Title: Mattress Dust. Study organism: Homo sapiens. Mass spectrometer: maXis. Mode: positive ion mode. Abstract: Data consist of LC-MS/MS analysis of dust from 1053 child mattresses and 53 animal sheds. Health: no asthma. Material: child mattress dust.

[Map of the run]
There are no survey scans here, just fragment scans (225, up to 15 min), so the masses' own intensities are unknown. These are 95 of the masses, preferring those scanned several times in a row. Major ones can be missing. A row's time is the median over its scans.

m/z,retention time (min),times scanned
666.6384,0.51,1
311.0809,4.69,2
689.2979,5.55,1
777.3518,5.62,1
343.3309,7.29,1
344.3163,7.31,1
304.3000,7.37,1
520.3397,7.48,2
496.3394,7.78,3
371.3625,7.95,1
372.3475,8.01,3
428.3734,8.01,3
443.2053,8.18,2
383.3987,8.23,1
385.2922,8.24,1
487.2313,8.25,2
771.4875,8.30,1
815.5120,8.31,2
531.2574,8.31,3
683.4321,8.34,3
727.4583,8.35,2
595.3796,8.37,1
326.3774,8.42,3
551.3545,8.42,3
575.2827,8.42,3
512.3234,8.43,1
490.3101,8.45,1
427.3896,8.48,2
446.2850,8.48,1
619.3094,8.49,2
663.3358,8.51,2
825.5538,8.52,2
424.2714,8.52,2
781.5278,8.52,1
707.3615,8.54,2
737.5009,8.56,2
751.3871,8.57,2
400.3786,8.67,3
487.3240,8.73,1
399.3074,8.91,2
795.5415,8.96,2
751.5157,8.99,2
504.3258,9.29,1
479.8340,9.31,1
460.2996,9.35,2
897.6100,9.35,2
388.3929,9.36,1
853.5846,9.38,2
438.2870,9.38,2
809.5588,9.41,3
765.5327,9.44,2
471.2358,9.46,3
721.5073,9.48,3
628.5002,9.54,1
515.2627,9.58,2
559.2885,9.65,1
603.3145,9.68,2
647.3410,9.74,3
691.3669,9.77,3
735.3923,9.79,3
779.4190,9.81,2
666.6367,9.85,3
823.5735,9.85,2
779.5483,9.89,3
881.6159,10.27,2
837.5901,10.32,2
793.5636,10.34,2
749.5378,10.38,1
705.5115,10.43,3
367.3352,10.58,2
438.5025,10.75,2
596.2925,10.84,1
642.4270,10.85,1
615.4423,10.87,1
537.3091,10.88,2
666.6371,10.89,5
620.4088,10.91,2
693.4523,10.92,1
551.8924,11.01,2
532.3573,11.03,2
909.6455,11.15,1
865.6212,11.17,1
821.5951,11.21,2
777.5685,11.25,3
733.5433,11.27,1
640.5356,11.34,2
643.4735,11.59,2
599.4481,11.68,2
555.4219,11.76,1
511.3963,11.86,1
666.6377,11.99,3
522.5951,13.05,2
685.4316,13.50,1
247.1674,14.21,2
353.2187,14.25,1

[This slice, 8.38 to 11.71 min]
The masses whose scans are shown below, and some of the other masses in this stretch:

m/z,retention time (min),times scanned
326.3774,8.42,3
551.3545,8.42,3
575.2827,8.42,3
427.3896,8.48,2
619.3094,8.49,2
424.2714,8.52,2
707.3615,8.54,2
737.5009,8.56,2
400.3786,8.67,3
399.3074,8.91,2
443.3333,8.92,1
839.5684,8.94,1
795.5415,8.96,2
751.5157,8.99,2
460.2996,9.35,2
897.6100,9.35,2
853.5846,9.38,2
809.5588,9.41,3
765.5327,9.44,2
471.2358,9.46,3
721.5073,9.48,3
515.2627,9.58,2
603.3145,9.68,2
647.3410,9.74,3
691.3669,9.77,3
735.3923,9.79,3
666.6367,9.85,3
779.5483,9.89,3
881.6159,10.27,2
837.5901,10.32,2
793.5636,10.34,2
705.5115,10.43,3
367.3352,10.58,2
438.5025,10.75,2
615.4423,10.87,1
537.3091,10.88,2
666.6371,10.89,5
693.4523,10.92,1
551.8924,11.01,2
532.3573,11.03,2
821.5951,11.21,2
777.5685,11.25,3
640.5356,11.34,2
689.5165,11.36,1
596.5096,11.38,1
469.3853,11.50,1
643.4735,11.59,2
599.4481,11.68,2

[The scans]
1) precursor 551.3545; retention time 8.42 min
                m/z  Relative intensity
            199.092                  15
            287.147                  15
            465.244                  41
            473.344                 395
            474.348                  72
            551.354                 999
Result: Tentative composition C29H52NaO8+.

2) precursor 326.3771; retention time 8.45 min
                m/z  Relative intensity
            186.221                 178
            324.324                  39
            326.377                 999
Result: [M]+ of C22H48N; a weak lead is Didecyl-dimethylammonium, CCCCCCCCCC[N+](C)(C)CCCCCCCCCC or something close to it. This scan alone may not settle the call.
Peak assignments:
- 326.377 C22H48N+ precursor
- 186.221 C12H28N+

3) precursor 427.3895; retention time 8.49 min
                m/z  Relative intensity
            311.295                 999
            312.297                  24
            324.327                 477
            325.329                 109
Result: [M+H]+ of C25H50N2O3; a weak lead is carboxymethyl-dimethyl-[3-(octadecanoylamino)propyl]azanium, CCCCCCCCCCCCCCCCCC(=O)NCCC[N+](C)(C)CC(=O)[O-] or something close to it.
Peak assignments:
- 324.327 C21H42NO+
- 311.295 C20H39O2+

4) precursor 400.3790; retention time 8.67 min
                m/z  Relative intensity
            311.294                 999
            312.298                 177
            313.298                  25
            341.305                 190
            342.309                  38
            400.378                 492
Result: [M]+ of C24H50NO3; a weak lead is 2-hydroxyethyl-dimethyl-(2-octadecanoyloxyethyl)azanium, CCCCCCCCCCCCCCCCCC(=O)OCC[N+](C)(C)CCO or something close to it.
Peak assignments:
- 400.378 C24H50NO3+ precursor
- 341.305 C21H41O3+ (C3H9N lost)
- 311.294 C20H39O2+ (C4H11NO lost)

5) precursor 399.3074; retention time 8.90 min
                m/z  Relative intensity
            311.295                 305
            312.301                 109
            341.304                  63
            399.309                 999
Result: [M+Na]+ of C21H44O5; a weak lead is 2-[2-[2-(2-tridecan-7-yloxyethoxy)ethoxy]ethoxy]ethanol, CCCCCCC(CCCCCC)OCCOCCOCCOCCO or something close to it. This ion alone may not settle the call.
Peak assignments:
- 399.309 C21H44NaO5+ precursor
- 341.304 C21H41O3+
- 311.295 C20H39O2+

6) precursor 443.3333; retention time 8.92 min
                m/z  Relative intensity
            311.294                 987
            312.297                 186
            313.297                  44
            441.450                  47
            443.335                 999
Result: Ion C23H48NaO6+, likely [M+Na]+ of C23H48O6; structure open. This ion alone may not settle the call.
Peak assignments:
- 443.335 C23H48NaO6+ precursor
- 311.294 C20H39O2+

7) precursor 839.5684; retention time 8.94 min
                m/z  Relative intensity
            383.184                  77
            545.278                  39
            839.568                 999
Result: Tentative composition C41H84NaO15+. This scan alone may not settle the call.
Peak assignments:
- 839.568 C41H84NaO15+ precursor
- 545.278 C23H45O14+
Chance of each structure for C41H84O15 [M+Na]+:
- CCCCCCCCCCCCCOCCOCCOCCOCCOCCOCCOCCOCCOCCOCCOCCOCCOCCOCCO (0.29)
- CC(C)CCCCCCCCCCOCCOCCOCCOCCOCCOCCOCCOCCOCCOCCOCCOCCOCCOCCO (0.03)
- none of these (0.68)

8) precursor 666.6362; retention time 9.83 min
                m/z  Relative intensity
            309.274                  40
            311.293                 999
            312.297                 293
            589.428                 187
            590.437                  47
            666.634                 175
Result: Tentative composition C42H84NO4+.
Peak assignments:
- 666.634 C42H84NO4+ precursor
- 311.293 C20H39O2+
Chance of each structure for C42H84NO4 [M]+:
- dimethylbis[2-(octadecanoyloxy)ethyl]azanium, CCCCCCCCCCCCCCCCCC(=O)OCC[N+](C)(C)CCOC(=O)CCCCCCCCCCCCCCCCC (0.22)
- none of these (0.78)

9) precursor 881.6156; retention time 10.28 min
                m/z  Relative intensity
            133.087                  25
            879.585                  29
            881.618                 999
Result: Ion formula C44H90NaO15+; adduct and structure open. This ion alone may not settle the call.

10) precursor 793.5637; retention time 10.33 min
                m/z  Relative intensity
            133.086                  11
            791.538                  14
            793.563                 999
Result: Ion formula C40H82NaO13+; adduct and structure open. This ion alone may not settle the call.

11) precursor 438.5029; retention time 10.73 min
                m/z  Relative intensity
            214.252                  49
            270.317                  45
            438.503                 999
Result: [M]+ of C30H64N; a weak lead is dodecyl-hexadecyl-dimethylazanium, CCCCCCCCCCCCCCCC[N+](C)(C)CCCCCCCCCCCC or something close to it.
Peak assignments:
- 438.503 C30H64N+ precursor
- 270.317 C18H40N+
- 214.252 C14H32N+

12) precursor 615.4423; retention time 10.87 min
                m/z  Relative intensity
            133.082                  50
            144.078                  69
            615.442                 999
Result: [M+Na]+ of C32H64O9; a weak lead is CCCCCCCCCCCCCCCCCC(=O)OCCOCCOCCOCCOCCOCCOCCO or something close to it. Class: Fatty Acyls. This ion alone may not settle the call.

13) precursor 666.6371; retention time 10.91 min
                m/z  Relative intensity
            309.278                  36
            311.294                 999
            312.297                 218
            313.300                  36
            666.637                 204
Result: Tentative composition C42H84NO4+.
Peak assignments:
- 666.637 C42H84NO4+ precursor
- 311.294 C20H39O2+

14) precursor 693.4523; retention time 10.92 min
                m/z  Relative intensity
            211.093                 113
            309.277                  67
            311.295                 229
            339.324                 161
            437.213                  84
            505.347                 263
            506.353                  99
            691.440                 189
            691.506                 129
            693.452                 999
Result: Tentative composition C37H66NaO10+.
Peak assignments:
- 693.452 C37H66NaO10+ precursor
- 437.213 C21H34NaO8+
- 339.324 C22H43O2+
- 311.295 C20H39O2+
- 211.093 C9H16NaO4+

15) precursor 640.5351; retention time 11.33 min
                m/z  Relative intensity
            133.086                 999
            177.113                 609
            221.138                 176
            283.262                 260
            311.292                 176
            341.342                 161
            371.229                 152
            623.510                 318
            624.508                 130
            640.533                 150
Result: [M+NH4]+ of C34H70O9; a weak lead is CCCCCCCCCCCCCCCCCCOCCOCCOCCOCCOCCOCCOCCOCCO or something close to it.
Peak assignments:
- 640.533 C34H74NO9+ precursor
- 624.508 C33H70NO9+ (CH4 lost)
- 623.510 C34H71O9+ (NH3 lost)
- 371.229 C16H35O9+
- 341.342 C22H45O2+
- 311.292 C20H39O2+
- 283.262 C18H35O2+

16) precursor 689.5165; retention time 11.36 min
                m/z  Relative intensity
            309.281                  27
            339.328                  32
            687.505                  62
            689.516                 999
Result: Tentative composition C38H74O8P+. This scan alone may not settle the call.

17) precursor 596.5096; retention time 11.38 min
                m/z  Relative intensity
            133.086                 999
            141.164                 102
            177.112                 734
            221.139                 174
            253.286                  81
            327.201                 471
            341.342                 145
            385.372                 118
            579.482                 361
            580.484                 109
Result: [M+NH4]+ of C32H66O8; a weak lead is CCCCCCCCCCCCCCCCCCOCCOCCOCCOCCOCCOCCOCCO or something close to it. Class: Organooxygen compounds.
Peak assignments:
- 579.482 C32H67O8+ (NH3 lost)
- 327.201 C14H31O8+
- 253.286 C18H37+
- 141.164 C10H21+

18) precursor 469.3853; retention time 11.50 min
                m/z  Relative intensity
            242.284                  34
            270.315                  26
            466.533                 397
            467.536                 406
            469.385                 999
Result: Ion formula C26H54NaO5+; adduct and structure open. This ion alone may not settle the call.

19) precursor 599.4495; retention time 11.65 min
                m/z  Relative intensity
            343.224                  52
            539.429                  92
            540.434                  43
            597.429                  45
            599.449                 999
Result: Ion C32H64NaO8+, likely [M+Na]+ of C32H64O8; structure open. This ion alone may not settle the call.
Peak assignments:
- 599.449 C32H64NaO8+ precursor
- 539.429 C30H60NaO6+ (C2H4O2 lost)

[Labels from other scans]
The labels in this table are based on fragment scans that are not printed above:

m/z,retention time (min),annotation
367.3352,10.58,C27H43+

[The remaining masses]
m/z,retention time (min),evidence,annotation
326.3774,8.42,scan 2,"tentatively Didecyl-dimethylammonium or an isomer, C22H48N [M]+, usually a lab contaminant"
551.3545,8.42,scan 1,"tentatively C29H52NaO8+, in a PEG-type series, so probably a contaminant"
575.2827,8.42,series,"likely an ethoxylated polymer, one of a series 44.026 Da apart in neutral mass"
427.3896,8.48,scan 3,"tentatively carboxymethyl-dimethyl-[3-(octadecanoylamino)propyl]azanium or an isomer, C25H50N2O3 [M+H]+, usually a lab contaminant"
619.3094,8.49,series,"likely an ethoxylated polymer, one of a series 44.026 Da apart in neutral mass"
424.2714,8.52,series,"likely an ethoxylated polymer, one of a series 44.026 Da apart in neutral mass"
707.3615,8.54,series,"likely an ethoxylated polymer, one of a series 44.026 Da apart in neutral mass"
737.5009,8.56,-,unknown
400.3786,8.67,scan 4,"tentatively 2-hydroxyethyl-dimethyl-(2-octadecanoyloxyethyl)azanium or an isomer, C24H50NO3 [M]+, usually a lab contaminant"
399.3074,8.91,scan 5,"tentatively 2-[2-[2-(2-tridecan-7-yloxyethoxy)ethoxy]ethoxy]ethanol or an isomer, C21H44O5 [M+Na]+, usually a lab contaminant"
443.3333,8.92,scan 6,probably C23H48O6 [M+Na]+
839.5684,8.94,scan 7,tentatively C41H84NaO15+
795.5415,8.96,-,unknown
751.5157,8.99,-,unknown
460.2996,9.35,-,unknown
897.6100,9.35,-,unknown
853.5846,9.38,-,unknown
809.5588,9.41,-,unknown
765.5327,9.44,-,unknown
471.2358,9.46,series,"likely an ethoxylated polymer, one of a series 44.026 Da apart in neutral mass"
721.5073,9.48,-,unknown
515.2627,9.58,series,"likely an ethoxylated polymer, one of a series 44.026 Da apart in neutral mass"
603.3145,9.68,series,"likely an ethoxylated polymer, one of a series 44.026 Da apart in neutral mass"
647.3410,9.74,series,"likely an ethoxylated polymer, one of a series 44.026 Da apart in neutral mass"
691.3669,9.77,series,"likely an ethoxylated polymer, one of a series 44.026 Da apart in neutral mass"
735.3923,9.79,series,"likely an ethoxylated polymer, one of a series 44.026 Da apart in neutral mass"
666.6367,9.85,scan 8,tentatively C42H84NO4+
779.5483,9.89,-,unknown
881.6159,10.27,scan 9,probably C44H90NaO15+
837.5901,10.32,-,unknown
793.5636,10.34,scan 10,probably C40H82NaO13+
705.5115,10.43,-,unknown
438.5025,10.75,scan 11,"tentatively dodecyl-hexadecyl-dimethylazanium or an isomer, C30H64N [M]+, usually a lab contaminant"
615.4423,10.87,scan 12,"tentatively CCCCCCCCCCCCCCCCCC(=O)OCCOCCOCCOCCOCCOCCOCCO or an isomer, C32H64O9 [M+Na]+, usually a lab contaminant"
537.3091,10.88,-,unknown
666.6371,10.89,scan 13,tentatively C42H84NO4+
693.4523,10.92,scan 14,tentatively C37H66NaO10+
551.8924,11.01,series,"likely an ethoxylated polymer, one of a series 44.026 Da apart in neutral mass"
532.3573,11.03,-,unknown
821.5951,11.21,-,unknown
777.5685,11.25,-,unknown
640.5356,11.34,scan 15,"tentatively CCCCCCCCCCCCCCCCCCOCCOCCOCCOCCOCCOCCOCCOCCO or an isomer, C34H70O9 [M+NH4]+, usually a lab contaminant"
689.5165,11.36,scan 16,tentatively C38H74O8P+
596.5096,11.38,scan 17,"tentatively CCCCCCCCCCCCCCCCCCOCCOCCOCCOCCOCCOCCOCCO or an isomer, C32H66O8 [M+NH4]+, usually a lab contaminant"
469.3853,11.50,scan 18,probably C26H54NaO5+
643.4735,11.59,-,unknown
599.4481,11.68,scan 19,probably C32H64O8 [M+Na]+